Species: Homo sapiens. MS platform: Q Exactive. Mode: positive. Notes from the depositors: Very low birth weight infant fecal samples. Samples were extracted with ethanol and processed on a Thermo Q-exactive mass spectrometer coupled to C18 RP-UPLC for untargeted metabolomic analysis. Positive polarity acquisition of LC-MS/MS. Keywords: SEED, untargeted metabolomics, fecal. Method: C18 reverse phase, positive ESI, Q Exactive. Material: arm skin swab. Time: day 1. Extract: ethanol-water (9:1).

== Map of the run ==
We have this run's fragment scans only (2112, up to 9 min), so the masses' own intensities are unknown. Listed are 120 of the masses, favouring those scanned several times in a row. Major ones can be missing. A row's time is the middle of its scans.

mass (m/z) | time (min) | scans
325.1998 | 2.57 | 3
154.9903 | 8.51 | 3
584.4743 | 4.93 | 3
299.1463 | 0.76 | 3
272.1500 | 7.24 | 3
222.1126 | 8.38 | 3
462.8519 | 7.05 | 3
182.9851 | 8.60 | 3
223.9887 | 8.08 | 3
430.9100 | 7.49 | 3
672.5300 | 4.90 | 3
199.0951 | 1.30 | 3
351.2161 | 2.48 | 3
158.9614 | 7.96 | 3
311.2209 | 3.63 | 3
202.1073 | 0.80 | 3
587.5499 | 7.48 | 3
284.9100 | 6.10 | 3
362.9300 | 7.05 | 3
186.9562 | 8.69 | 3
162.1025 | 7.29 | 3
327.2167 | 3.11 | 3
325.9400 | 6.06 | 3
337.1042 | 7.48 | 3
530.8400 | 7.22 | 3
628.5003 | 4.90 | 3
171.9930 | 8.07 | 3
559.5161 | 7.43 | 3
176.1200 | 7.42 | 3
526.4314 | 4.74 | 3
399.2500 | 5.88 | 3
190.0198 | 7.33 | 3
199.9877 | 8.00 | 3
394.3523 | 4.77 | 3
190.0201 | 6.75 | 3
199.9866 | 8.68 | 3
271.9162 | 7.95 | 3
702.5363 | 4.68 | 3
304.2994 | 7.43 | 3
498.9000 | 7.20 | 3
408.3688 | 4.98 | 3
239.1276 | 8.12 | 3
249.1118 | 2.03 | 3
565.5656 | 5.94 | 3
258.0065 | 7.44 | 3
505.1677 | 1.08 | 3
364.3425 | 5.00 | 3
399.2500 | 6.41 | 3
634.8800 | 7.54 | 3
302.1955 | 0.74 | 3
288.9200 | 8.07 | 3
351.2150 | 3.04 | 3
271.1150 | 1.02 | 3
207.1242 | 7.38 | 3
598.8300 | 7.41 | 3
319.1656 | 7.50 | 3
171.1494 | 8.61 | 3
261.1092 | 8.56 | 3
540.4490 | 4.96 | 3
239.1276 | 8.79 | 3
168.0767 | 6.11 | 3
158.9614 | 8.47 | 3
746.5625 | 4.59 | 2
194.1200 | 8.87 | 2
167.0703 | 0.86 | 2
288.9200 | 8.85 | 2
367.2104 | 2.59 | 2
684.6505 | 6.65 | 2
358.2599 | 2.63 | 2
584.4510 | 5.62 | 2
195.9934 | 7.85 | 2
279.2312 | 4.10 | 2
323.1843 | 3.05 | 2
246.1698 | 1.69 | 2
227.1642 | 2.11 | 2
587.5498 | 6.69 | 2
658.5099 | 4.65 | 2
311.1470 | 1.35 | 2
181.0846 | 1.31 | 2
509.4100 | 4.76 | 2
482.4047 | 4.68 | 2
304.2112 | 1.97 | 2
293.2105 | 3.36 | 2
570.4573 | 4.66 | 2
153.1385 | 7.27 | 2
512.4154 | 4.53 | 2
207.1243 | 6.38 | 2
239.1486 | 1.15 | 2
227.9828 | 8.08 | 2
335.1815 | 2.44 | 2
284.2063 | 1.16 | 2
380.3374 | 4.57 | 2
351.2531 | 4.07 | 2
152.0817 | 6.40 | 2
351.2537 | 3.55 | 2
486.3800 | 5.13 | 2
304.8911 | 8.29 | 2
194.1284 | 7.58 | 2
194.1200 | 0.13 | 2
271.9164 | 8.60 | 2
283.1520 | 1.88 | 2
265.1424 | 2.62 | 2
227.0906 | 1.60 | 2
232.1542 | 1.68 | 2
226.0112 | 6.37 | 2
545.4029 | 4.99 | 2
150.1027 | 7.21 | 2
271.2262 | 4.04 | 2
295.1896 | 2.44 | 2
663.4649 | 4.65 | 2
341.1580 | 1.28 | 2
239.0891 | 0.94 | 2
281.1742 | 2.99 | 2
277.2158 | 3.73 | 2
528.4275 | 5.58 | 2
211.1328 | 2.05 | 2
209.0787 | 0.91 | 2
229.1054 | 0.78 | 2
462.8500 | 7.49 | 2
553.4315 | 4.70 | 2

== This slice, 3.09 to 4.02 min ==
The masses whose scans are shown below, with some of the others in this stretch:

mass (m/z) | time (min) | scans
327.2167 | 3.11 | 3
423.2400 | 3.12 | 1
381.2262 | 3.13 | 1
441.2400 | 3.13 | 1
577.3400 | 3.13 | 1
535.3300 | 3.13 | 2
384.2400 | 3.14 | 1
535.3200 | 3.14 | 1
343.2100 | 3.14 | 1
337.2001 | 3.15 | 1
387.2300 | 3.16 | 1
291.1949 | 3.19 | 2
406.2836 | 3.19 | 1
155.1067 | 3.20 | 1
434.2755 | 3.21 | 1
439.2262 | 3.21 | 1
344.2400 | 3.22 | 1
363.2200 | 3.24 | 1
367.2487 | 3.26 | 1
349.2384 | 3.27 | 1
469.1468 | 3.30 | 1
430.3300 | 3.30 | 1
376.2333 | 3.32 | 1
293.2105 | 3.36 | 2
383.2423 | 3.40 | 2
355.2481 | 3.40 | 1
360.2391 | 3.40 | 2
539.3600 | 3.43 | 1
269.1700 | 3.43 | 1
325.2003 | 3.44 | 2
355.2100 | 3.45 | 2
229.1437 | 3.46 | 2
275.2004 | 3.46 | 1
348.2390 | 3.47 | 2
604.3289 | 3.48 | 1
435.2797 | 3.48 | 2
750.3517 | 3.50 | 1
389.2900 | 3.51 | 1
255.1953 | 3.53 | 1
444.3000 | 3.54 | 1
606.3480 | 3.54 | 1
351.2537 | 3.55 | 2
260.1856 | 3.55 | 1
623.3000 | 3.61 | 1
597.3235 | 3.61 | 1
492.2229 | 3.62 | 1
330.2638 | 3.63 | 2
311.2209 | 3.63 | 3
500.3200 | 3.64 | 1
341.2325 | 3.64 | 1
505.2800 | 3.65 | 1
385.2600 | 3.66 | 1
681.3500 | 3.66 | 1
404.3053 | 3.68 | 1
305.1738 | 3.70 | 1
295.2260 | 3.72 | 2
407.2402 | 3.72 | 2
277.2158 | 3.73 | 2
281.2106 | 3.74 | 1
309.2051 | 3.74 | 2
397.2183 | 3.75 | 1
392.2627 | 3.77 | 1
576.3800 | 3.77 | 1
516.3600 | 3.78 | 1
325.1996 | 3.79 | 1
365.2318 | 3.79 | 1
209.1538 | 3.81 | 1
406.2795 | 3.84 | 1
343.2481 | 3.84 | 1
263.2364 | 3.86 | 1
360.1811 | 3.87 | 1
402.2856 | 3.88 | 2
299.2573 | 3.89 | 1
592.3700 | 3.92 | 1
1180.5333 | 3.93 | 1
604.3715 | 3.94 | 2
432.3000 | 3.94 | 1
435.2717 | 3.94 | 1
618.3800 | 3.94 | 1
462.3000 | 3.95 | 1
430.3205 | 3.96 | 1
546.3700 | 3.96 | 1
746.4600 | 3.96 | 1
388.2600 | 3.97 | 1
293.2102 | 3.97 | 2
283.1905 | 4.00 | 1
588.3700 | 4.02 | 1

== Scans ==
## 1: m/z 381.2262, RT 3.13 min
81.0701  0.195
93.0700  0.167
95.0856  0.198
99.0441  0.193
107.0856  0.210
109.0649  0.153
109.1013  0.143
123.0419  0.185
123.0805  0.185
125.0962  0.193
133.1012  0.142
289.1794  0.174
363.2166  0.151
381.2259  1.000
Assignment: Tentative composition C21H33O6+. Estimated probability 0.64.
Peak formulas, by exact mass: 81.0701 C6H9+; 93.0700 C7H9+; 95.0856 C7H11+; 99.0441 C5H7O2+; 107.0856 C8H11+; 109.0649 C7H9O+; 109.1013 C8H13+; 133.1012 C10H13+; 289.1794 C18H25O3+ loss of C3H8O3; 363.2166 C21H31O5+ loss of H2O; 381.2259 C21H33O6+ precursor

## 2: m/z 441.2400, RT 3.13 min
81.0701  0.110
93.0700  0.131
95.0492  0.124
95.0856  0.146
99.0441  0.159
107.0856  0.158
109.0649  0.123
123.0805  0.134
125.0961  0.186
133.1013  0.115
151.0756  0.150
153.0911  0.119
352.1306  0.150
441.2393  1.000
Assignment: Tentative composition C25H38KO4+. Estimated probability 0.78.
Peak formulas, by exact mass: 81.0701 C6H9+; 93.0700 C7H9+; 95.0492 C6H7O+; 95.0856 C7H11+; 99.0441 C5H7O2+; 107.0856 C8H11+; 109.0649 C7H9O+; 133.1013 C10H13+; 151.0756 C9H11O2+; 153.0911 C9H13O2+; 441.2393 C25H38KO4+ precursor

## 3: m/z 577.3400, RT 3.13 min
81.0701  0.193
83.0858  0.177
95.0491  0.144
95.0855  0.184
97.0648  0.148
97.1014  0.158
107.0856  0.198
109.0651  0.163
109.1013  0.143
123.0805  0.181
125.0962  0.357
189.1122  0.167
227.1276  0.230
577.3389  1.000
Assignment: Tentative composition C32H49O9+. This scan alone may not settle the call. Estimated probability 0.85.
Peak formulas, by exact mass: 81.0701 C6H9+; 83.0858 C6H11+; 95.0491 C6H7O+; 95.0855 C7H11+; 97.0648 C6H9O+; 97.1014 C7H13+; 107.0856 C8H11+; 109.0651 C7H9O+; 109.1013 C8H13+; 189.1122 C9H17O4+; 227.1276 C12H19O4+; 577.3389 C32H49O9+ precursor

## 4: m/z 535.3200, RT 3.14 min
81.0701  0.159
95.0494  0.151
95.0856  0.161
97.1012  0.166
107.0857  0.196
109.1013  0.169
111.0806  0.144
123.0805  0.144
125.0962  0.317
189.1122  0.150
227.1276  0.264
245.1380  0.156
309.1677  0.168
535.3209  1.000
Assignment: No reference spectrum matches. Candidate ion formulas, none certain: C30H48O6P+, score 0.30. By mass alone: 111.0806 C7H11O+, 109.1013 C8H13+, 107.0857 C8H11+, 97.1012 C7H13+, 95.0856 C7H11+, 95.0494 C6H7O+, 81.0701 C6H9+.

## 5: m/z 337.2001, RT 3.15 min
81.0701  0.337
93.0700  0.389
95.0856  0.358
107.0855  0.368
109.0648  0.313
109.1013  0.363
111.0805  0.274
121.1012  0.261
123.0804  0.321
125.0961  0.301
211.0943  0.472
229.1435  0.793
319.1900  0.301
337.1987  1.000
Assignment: C19H29O5+; most likely C19H28O5 as [M+H]+. No structure assigned. This scan alone may not settle the call. Estimated probability 0.78.
Peak formulas, by exact mass: 81.0701 C6H9+; 93.0700 C7H9+; 95.0856 C7H11+; 107.0855 C8H11+; 109.0648 C7H9O+; 109.1013 C8H13+; 111.0805 C7H11O+; 229.1435 C12H21O4+; 319.1900 C19H27O4+ loss of H2O; 337.1987 C19H29O5+ precursor

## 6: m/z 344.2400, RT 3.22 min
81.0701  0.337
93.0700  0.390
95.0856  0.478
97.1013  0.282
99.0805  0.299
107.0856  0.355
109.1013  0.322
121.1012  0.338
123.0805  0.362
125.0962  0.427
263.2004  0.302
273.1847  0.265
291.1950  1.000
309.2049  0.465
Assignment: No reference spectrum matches. No confident formula. By mass alone: 109.1013 C8H13+, 107.0856 C8H11+, 97.1013 C7H13+, 95.0856 C7H11+, 93.0700 C7H9+, 81.0701 C6H9+.

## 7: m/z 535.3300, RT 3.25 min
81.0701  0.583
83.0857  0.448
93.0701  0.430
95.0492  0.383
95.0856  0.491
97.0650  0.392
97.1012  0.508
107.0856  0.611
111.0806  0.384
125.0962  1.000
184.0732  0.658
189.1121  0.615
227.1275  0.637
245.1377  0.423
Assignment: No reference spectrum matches. Candidate ion formulas, none certain: C27H51O8S+, score 0.09. By mass alone: 111.0806 C7H11O+, 107.0856 C8H11+, 97.1012 C7H13+, 97.0650 C6H9O+, 95.0856 C7H11+, 93.0701 C7H9+, 83.0857 C6H11+, 81.0701 C6H9+.

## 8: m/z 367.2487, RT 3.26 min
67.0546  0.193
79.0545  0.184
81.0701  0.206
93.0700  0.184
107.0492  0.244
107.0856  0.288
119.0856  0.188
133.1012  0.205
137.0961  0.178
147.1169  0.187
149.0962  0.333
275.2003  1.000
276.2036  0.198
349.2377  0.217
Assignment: A weak lead: MG 18:4;O, C21H34O5, [M+H]+. Estimated probability 0.68.
Peak formulas, by exact mass: 67.0546 C5H7+; 79.0545 C6H7+; 81.0701 C6H9+; 93.0700 C7H9+; 107.0492 C7H7O+; 107.0856 C8H11+; 119.0856 C9H11+; 133.1012 C10H13+; 137.0961 C9H13O+; 147.1169 C11H15+; 149.0962 C10H13O+; 275.2003 C18H27O2+ loss of C3H8O3; 349.2377 C21H33O4+ loss of H2O

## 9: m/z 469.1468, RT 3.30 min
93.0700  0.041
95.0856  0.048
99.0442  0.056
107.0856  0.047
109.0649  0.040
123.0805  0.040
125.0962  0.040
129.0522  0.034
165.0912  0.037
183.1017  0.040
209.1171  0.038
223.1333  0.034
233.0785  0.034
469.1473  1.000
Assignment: C23H26NaO9+; most likely C23H26O9 as [M+Na]+. No structure assigned. This ion alone may not settle the call. Estimated probability 0.92.
Peak formulas, by exact mass: 93.0700 C7H9+; 95.0856 C7H11+; 99.0442 C5H7O2+; 107.0856 C8H11+; 109.0649 C7H9O+; 129.0522 C4H10NaO3+; 165.0912 C10H13O2+; 183.1017 C10H15O3+; 209.1171 C12H17O3+; 223.1333 C13H19O3+; 233.0785 C11H14NaO4+; 469.1473 C23H26NaO9+ precursor

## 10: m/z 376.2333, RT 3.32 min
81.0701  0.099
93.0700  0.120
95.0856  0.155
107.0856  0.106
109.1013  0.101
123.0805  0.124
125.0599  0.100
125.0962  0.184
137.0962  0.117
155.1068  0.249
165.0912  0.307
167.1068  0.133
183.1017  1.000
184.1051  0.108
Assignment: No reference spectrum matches. Candidate ion formulas, none certain: C18H34NO7+, score 0.79. If C18H34NO7+: fragment formulas: 183.1017 C10H15O3+, 167.1068 C10H15O2+, 165.0912 C10H13O2+, 155.1068 C9H15O2+, 137.0962 C9H13O+, 125.0599 C7H9O2+, 109.1013 C8H13+, 107.0856 C8H11+, 95.0856 C7H11+, 93.0700 C7H9+, 81.0701 C6H9+.

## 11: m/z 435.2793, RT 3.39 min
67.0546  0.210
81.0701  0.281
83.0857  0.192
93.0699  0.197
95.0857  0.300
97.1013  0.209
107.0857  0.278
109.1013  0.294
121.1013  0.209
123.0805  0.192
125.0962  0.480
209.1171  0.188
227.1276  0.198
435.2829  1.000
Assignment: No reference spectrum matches. No confident formula. By mass alone: 109.1013 C8H13+, 107.0857 C8H11+, 97.1013 C7H13+, 95.0857 C7H11+, 93.0699 C7H9+, 83.0857 C6H11+, 81.0701 C6H9+, 67.0546 C5H7+.

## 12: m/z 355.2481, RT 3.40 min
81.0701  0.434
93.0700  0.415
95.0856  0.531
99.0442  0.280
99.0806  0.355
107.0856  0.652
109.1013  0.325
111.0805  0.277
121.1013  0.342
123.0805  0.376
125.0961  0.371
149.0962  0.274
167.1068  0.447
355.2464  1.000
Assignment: Tentative composition C20H35O5+. Estimated probability 0.72.
Peak formulas, by exact mass: 81.0701 C6H9+; 93.0700 C7H9+; 95.0856 C7H11+; 99.0442 C5H7O2+; 99.0806 C6H11O+; 107.0856 C8H11+; 109.1013 C8H13+; 111.0805 C7H11O+; 149.0962 C10H13O+; 167.1068 C10H15O2+; 355.2464 C20H35O5+ precursor

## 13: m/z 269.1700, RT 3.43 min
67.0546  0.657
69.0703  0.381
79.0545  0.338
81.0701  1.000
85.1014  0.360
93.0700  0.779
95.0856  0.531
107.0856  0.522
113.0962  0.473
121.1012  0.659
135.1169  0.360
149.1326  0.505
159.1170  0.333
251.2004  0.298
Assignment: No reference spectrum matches. No confident formula. By mass alone: 149.1326 C11H17+, 135.1169 C10H15+, 107.0856 C8H11+, 95.0856 C7H11+, 93.0700 C7H9+, 85.1014 C6H13+, 81.0701 C6H9+, 79.0545 C6H7+, 69.0703 C5H9+, 67.0546 C5H7+.

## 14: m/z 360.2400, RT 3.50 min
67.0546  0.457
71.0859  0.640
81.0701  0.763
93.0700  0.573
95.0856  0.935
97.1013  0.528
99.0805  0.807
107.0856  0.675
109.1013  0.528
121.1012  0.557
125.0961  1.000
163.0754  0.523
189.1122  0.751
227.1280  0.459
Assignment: Tentative composition C18H34NO6+. This scan alone may not settle the call. Estimated probability 0.56.
Peak formulas, by exact mass: 67.0546 C5H7+; 71.0859 C5H11+; 81.0701 C6H9+; 93.0700 C7H9+; 95.0856 C7H11+; 97.1013 C7H13+; 99.0805 C6H11O+; 107.0856 C8H11+; 109.1013 C8H13+; 163.0754 C10H11O2+; 189.1122 C9H17O4+; 227.1280 C12H19O4+

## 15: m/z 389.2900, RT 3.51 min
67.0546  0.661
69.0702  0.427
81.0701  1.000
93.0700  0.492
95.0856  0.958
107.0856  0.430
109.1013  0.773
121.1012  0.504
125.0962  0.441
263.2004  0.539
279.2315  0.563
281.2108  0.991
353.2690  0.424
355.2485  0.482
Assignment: C21H41O6+; most likely C21H40O6 as [M+H]+. No structure assigned. Estimated probability 0.93.
Peak formulas, by exact mass: 67.0546 C5H7+; 69.0702 C5H9+; 81.0701 C6H9+; 93.0700 C7H9+; 95.0856 C7H11+; 107.0856 C8H11+; 109.1013 C8H13+; 279.2315 C18H31O2+; 353.2690 C21H37O4+ loss of 2 H2O; 355.2485 C20H35O5+

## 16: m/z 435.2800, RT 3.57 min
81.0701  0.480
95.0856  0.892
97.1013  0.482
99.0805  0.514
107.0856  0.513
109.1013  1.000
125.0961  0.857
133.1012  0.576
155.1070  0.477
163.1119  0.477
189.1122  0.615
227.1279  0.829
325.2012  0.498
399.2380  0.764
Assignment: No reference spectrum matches. No confident formula. By mass alone: 155.1070 C9H15O2+, 133.1012 C10H13+, 109.1013 C8H13+, 107.0856 C8H11+, 97.1013 C7H13+, 95.0856 C7H11+, 81.0701 C6H9+.

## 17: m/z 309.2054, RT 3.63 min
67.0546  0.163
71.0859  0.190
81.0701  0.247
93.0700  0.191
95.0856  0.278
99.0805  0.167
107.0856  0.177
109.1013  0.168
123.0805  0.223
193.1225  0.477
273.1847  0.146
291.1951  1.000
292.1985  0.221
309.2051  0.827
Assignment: A weak lead: FA 18:4;O2, C18H28O4, [M+H]+. Estimated probability 0.58.
Peak formulas, by exact mass: 67.0546 C5H7+; 71.0859 C5H11+; 81.0701 C6H9+; 93.0700 C7H9+; 95.0856 C7H11+; 99.0805 C6H11O+; 107.0856 C8H11+; 109.1013 C8H13+; 193.1225 C12H17O2+; 273.1847 C18H25O2+ loss of 2 H2O; 291.1951 C18H27O3+ loss of H2O; 309.2051 C18H29O4+ precursor

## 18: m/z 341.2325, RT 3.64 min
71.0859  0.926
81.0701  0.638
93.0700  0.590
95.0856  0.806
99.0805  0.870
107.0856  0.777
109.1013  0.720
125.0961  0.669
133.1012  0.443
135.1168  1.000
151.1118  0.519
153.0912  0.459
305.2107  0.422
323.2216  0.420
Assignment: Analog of FA 18:2;O; mass difference +43.9898, +CO2. Likely C19H32O5, observed as [M+H]+. The link is tentative.
Peak formulas, by exact mass: 71.0859 C5H11+; 81.0701 C6H9+; 93.0700 C7H9+; 95.0856 C7H11+; 99.0805 C6H11O+; 107.0856 C8H11+; 109.1013 C8H13+; 133.1012 C10H13+; 135.1168 C10H15+; 153.0912 C9H13O2+; 305.2107 C19H29O3+ loss of 2 H2O; 323.2216 C19H31O4+ loss of H2O

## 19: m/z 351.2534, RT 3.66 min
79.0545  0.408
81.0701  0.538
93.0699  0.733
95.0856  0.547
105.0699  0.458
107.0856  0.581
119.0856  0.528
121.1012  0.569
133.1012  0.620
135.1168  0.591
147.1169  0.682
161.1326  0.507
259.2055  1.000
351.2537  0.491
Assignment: C21H35O4+; most likely C21H34O4 as [M+H]+. No structure assigned. Estimated probability 0.93.
Peak formulas, by exact mass: 79.0545 C6H7+; 81.0701 C6H9+; 93.0699 C7H9+; 95.0856 C7H11+; 105.0699 C8H9+; 107.0856 C8H11+; 119.0856 C9H11+; 133.1012 C10H13+; 135.1168 C10H15+; 147.1169 C11H15+; 161.1326 C12H17+; 259.2055 C18H27O+ loss of C3H8O3; 351.2537 C21H35O4+ precursor

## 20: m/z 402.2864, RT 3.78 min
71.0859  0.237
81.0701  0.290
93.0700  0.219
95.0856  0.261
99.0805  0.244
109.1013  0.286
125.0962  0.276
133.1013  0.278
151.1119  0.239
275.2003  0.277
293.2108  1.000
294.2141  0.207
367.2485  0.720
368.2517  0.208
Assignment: A weak lead: MG 18:3;O2, C21H36O6, [M+NH4]+. Estimated probability 0.51.
Peak formulas, by exact mass: 71.0859 C5H11+; 81.0701 C6H9+; 93.0700 C7H9+; 95.0856 C7H11+; 99.0805 C6H11O+; 109.1013 C8H13+; 133.1013 C10H13+; 151.1119 C10H15O+; 275.2003 C18H27O2+; 293.2108 C18H29O3+; 367.2485 C21H35O5+ loss of H2O + NH3

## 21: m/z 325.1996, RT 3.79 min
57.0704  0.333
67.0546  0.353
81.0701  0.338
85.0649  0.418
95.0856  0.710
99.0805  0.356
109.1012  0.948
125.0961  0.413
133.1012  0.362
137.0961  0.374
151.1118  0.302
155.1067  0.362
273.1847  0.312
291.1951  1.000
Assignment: C16H30NaO5+; most likely C16H30O5 as [M+Na]+. No structure assigned. This ion alone may not settle the call. Estimated probability 0.86.
Peak formulas, by exact mass: 57.0704 C4H9+; 67.0546 C5H7+; 81.0701 C6H9+; 85.0649 C5H9O+; 95.0856 C7H11+; 99.0805 C6H11O+; 109.1012 C8H13+; 133.1012 C10H13+; 137.0961 C9H13O+; 151.1118 C10H15O+; 155.1067 C9H15O2+

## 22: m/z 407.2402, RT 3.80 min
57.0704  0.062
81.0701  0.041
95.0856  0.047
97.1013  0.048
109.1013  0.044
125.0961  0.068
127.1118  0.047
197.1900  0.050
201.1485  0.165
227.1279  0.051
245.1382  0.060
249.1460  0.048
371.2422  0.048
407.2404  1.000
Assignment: C21H36NaO6+; most likely C21H36O6 as [M+Na]+. No structure assigned. This ion alone may not settle the call. Estimated probability 0.70.
Peak formulas, by exact mass: 57.0704 C4H9+; 81.0701 C6H9+; 95.0856 C7H11+; 97.1013 C7H13+; 109.1013 C8H13+; 127.1118 C8H15O+; 197.1900 C13H25O+; 201.1485 C11H21O3+; 227.1279 C12H19O4+; 245.1382 C12H21O5+; 249.1460 C13H22NaO3+; 407.2404 C21H36NaO6+ precursor

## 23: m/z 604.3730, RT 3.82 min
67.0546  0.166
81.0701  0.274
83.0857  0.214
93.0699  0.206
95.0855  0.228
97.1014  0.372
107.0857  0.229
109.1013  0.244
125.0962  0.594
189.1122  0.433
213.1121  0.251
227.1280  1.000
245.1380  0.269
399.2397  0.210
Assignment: Tentative composition C30H54NO11+.
Peak formulas, by exact mass: 67.0546 C5H7+; 81.0701 C6H9+; 83.0857 C6H11+; 93.0699 C7H9+; 95.0855 C7H11+; 97.1014 C7H13+; 107.0857 C8H11+; 109.1013 C8H13+; 189.1122 C9H17O4+; 213.1121 C11H17O4+; 227.1280 C12H19O4+; 245.1380 C12H21O5+; 399.2397 C21H35O7+

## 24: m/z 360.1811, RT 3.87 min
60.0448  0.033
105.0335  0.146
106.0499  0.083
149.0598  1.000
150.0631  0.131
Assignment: Tentative composition C20H26NO5+. Estimated probability 0.53.
Peak formulas, by exact mass: 105.0335 C7H5O+; 106.0499 C3H8NO3+; 149.0598 C9H9O2+

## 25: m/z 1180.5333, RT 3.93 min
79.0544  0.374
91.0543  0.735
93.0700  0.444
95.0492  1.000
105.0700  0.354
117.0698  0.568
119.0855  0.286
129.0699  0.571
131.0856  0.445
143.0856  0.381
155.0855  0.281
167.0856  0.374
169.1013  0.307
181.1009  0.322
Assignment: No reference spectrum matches. No confident formula. By mass alone: 169.1013 C13H13+, 155.0855 C12H11+, 143.0856 C11H11+, 131.0856 C10H11+, 129.0699 C10H9+, 119.0855 C9H11+, 117.0698 C9H9+, 105.0700 C8H9+, 93.0700 C7H9+, 91.0543 C7H7+, 79.0544 C6H7+.

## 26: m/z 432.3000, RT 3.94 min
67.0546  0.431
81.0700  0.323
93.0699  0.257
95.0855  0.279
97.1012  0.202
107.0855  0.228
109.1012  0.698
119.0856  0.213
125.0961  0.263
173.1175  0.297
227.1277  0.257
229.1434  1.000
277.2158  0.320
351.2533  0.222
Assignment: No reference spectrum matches. No confident formula. By mass alone: 173.1175 C9H17O3+, 119.0856 C9H11+, 109.1012 C8H13+, 107.0855 C8H11+, 97.1012 C7H13+, 95.0855 C7H11+, 93.0699 C7H9+, 81.0700 C6H9+, 67.0546 C5H7+.

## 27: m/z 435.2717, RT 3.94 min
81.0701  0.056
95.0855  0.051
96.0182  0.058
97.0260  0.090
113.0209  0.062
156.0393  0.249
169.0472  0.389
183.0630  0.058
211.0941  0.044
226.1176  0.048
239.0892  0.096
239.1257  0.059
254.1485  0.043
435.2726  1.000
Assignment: Tentative composition C25H39O6+. This spectrum alone may not be enough to confirm it.

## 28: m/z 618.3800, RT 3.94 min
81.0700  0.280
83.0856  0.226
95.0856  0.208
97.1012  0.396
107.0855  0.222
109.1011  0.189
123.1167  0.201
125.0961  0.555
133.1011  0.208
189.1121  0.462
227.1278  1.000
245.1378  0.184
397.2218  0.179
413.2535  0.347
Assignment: Tentative composition C31H56NO11+.
Peak formulas, by exact mass: 81.0700 C6H9+; 83.0856 C6H11+; 95.0856 C7H11+; 97.1012 C7H13+; 107.0855 C8H11+; 109.1011 C8H13+; 123.1167 C9H15+; 133.1011 C10H13+; 189.1121 C9H17O4+; 227.1278 C12H19O4+; 245.1378 C12H21O5+; 397.2218 C21H33O7+; 413.2535 C22H37O7+

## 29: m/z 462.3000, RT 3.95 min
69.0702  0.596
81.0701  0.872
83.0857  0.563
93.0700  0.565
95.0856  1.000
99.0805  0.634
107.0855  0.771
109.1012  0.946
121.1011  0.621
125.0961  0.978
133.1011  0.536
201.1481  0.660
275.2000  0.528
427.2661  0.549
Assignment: Tentative composition C23H45NO6P+. This ion alone may not settle the call. Estimated probability 0.54.
Peak formulas, by exact mass: 69.0702 C5H9+; 81.0701 C6H9+; 83.0857 C6H11+; 93.0700 C7H9+; 95.0856 C7H11+; 99.0805 C6H11O+; 107.0855 C8H11+; 109.1012 C8H13+; 133.1011 C10H13+; 201.1481 C11H21O3+

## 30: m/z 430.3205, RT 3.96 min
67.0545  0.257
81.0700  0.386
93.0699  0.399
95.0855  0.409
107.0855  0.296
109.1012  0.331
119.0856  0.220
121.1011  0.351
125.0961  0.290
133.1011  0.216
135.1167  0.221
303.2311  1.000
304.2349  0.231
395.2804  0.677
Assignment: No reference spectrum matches. No confident formula. By mass alone: 135.1167 C10H15+, 133.1011 C10H13+, 119.0856 C9H11+, 109.1012 C8H13+, 107.0855 C8H11+, 95.0855 C7H11+, 93.0699 C7H9+, 81.0700 C6H9+, 67.0545 C5H7+.

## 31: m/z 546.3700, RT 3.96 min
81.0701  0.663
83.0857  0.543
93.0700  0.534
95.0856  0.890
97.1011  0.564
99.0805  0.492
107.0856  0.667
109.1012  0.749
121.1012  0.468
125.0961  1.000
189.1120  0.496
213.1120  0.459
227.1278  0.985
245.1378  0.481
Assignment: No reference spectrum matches. No confident formula. By mass alone: 109.1012 C8H13+, 107.0856 C8H11+, 97.1011 C7H13+, 95.0856 C7H11+, 93.0700 C7H9+, 83.0857 C6H11+, 81.0701 C6H9+.

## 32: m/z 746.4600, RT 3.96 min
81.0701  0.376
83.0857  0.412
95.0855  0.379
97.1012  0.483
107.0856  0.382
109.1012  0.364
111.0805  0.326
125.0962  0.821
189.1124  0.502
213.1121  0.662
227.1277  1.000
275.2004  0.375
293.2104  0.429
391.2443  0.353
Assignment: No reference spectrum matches. Candidate ion formulas, none certain: C38H69NO11P+, score 0.15. By mass alone: 109.1012 C8H13+, 107.0856 C8H11+, 97.1012 C7H13+, 95.0855 C7H11+, 83.0857 C6H11+, 81.0701 C6H9+.

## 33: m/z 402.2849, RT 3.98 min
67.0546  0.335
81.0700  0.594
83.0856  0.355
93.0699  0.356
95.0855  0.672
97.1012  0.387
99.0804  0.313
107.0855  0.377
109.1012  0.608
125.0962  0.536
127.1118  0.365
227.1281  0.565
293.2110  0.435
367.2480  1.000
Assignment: C21H40NO6+; most likely C21H36O6 as [M+NH4]+. No structure assigned. Estimated probability 0.76.
Peak formulas, by exact mass: 67.0546 C5H7+; 81.0700 C6H9+; 83.0856 C6H11+; 93.0699 C7H9+; 95.0855 C7H11+; 97.1012 C7H13+; 99.0804 C6H11O+; 107.0855 C8H11+; 109.1012 C8H13+; 127.1118 C8H15O+; 227.1281 C12H19O4+; 293.2110 C18H29O3+; 367.2480 C21H35O5+ loss of H2O + NH3

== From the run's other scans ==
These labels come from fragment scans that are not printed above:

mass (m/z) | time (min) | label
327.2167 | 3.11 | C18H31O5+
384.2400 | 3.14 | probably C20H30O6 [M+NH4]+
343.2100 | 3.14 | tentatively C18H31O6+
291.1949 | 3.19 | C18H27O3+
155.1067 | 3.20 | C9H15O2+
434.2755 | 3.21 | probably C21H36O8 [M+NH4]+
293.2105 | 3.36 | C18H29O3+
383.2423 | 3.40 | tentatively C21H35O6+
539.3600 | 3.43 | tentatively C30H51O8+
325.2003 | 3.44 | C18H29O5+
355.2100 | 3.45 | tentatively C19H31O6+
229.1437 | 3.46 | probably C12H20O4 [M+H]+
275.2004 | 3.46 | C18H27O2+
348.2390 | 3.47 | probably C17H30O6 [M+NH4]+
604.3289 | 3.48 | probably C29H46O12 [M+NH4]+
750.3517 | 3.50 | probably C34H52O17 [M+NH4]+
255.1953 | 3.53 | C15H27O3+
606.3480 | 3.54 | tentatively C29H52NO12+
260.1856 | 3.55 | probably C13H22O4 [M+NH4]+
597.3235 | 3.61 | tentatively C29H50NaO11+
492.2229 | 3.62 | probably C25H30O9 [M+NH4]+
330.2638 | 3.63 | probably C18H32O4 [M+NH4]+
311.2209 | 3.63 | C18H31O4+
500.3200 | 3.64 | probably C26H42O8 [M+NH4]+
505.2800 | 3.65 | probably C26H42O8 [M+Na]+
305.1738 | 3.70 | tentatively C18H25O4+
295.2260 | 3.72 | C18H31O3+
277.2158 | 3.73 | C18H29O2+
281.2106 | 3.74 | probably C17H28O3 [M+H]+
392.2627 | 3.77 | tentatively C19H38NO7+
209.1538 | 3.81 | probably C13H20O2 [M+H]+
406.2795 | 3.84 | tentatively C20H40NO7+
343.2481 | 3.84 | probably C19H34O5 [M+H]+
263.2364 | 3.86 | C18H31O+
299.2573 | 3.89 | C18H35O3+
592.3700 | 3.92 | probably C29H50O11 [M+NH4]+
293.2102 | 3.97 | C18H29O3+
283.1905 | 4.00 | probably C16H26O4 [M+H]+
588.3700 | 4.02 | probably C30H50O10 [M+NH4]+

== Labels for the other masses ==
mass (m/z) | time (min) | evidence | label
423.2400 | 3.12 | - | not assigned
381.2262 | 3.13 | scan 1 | tentatively C21H33O6+
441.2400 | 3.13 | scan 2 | tentatively C25H38KO4+
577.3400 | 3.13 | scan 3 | tentatively C32H49O9+
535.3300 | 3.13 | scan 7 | not assigned
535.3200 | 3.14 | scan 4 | not assigned
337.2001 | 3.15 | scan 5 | probably C19H28O5 [M+H]+
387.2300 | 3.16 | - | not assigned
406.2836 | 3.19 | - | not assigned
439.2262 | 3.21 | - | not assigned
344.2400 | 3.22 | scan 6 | not assigned
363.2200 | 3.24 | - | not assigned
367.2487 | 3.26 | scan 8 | tentatively MG 18:4;O, C21H34O5 [M+H]+
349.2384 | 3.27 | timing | probably [M+H-H2O]+ of the molecule that gives 367.2487 (tentatively MG 18:4;O)
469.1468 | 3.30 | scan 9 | probably C23H26O9 [M+Na]+
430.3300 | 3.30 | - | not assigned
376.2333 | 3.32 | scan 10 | not assigned
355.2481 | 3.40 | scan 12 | tentatively C20H35O5+
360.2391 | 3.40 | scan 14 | tentatively C18H34NO6+
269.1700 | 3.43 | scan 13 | not assigned
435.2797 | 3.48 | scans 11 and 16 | not assigned
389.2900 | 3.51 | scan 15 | probably C21H40O6 [M+H]+
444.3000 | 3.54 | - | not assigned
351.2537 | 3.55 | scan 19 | probably C21H34O4 [M+H]+
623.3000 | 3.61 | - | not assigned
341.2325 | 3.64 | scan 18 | probably C19H32O5 [M+H]+
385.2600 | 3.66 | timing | probably [M+H]+ of the molecule that gives 407.2402 (C21H36O6)
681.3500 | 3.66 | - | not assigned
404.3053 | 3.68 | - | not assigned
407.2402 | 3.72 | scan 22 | probably C21H36O6 [M+Na]+
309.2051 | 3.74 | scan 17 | tentatively FA 18:4;O2, C18H28O4 [M+H]+
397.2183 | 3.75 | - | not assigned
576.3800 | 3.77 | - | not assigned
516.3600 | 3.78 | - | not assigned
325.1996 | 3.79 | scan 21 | probably C16H30O5 [M+Na]+
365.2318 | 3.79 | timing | probably [M+Na]+ of the molecule that gives 343.2481 (C19H34O5)
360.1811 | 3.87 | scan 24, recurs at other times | tentatively C20H26NO5+ (perhaps background, or a peak's tail)
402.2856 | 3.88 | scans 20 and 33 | tentatively MG 18:3;O2, C21H36O6 [M+NH4]+
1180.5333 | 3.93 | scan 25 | not assigned
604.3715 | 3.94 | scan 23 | tentatively C30H54NO11+
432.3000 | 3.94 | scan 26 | not assigned
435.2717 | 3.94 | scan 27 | tentatively C25H39O6+
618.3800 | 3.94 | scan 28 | tentatively C31H56NO11+
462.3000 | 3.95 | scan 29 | tentatively C23H45NO6P+
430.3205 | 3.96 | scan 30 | not assigned
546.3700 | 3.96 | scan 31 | not assigned
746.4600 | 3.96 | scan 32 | not assigned
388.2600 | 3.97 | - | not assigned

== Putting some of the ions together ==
- At 3.26 min, 2 masses probably come from one molecule, tentatively MG 18:4;O (C21H34O5): 367.2487 [M+H]+ and 349.2384 [M+H-H2O]+.
- At 3.72 min, 2 masses probably come from one molecule, C21H36O6: 407.2402 [M+Na]+ and 385.2600 [M+H]+.
- At 3.84 min, 2 masses probably come from one molecule, C19H34O5: 343.2481 [M+H]+ and 365.2318 [M+Na]+.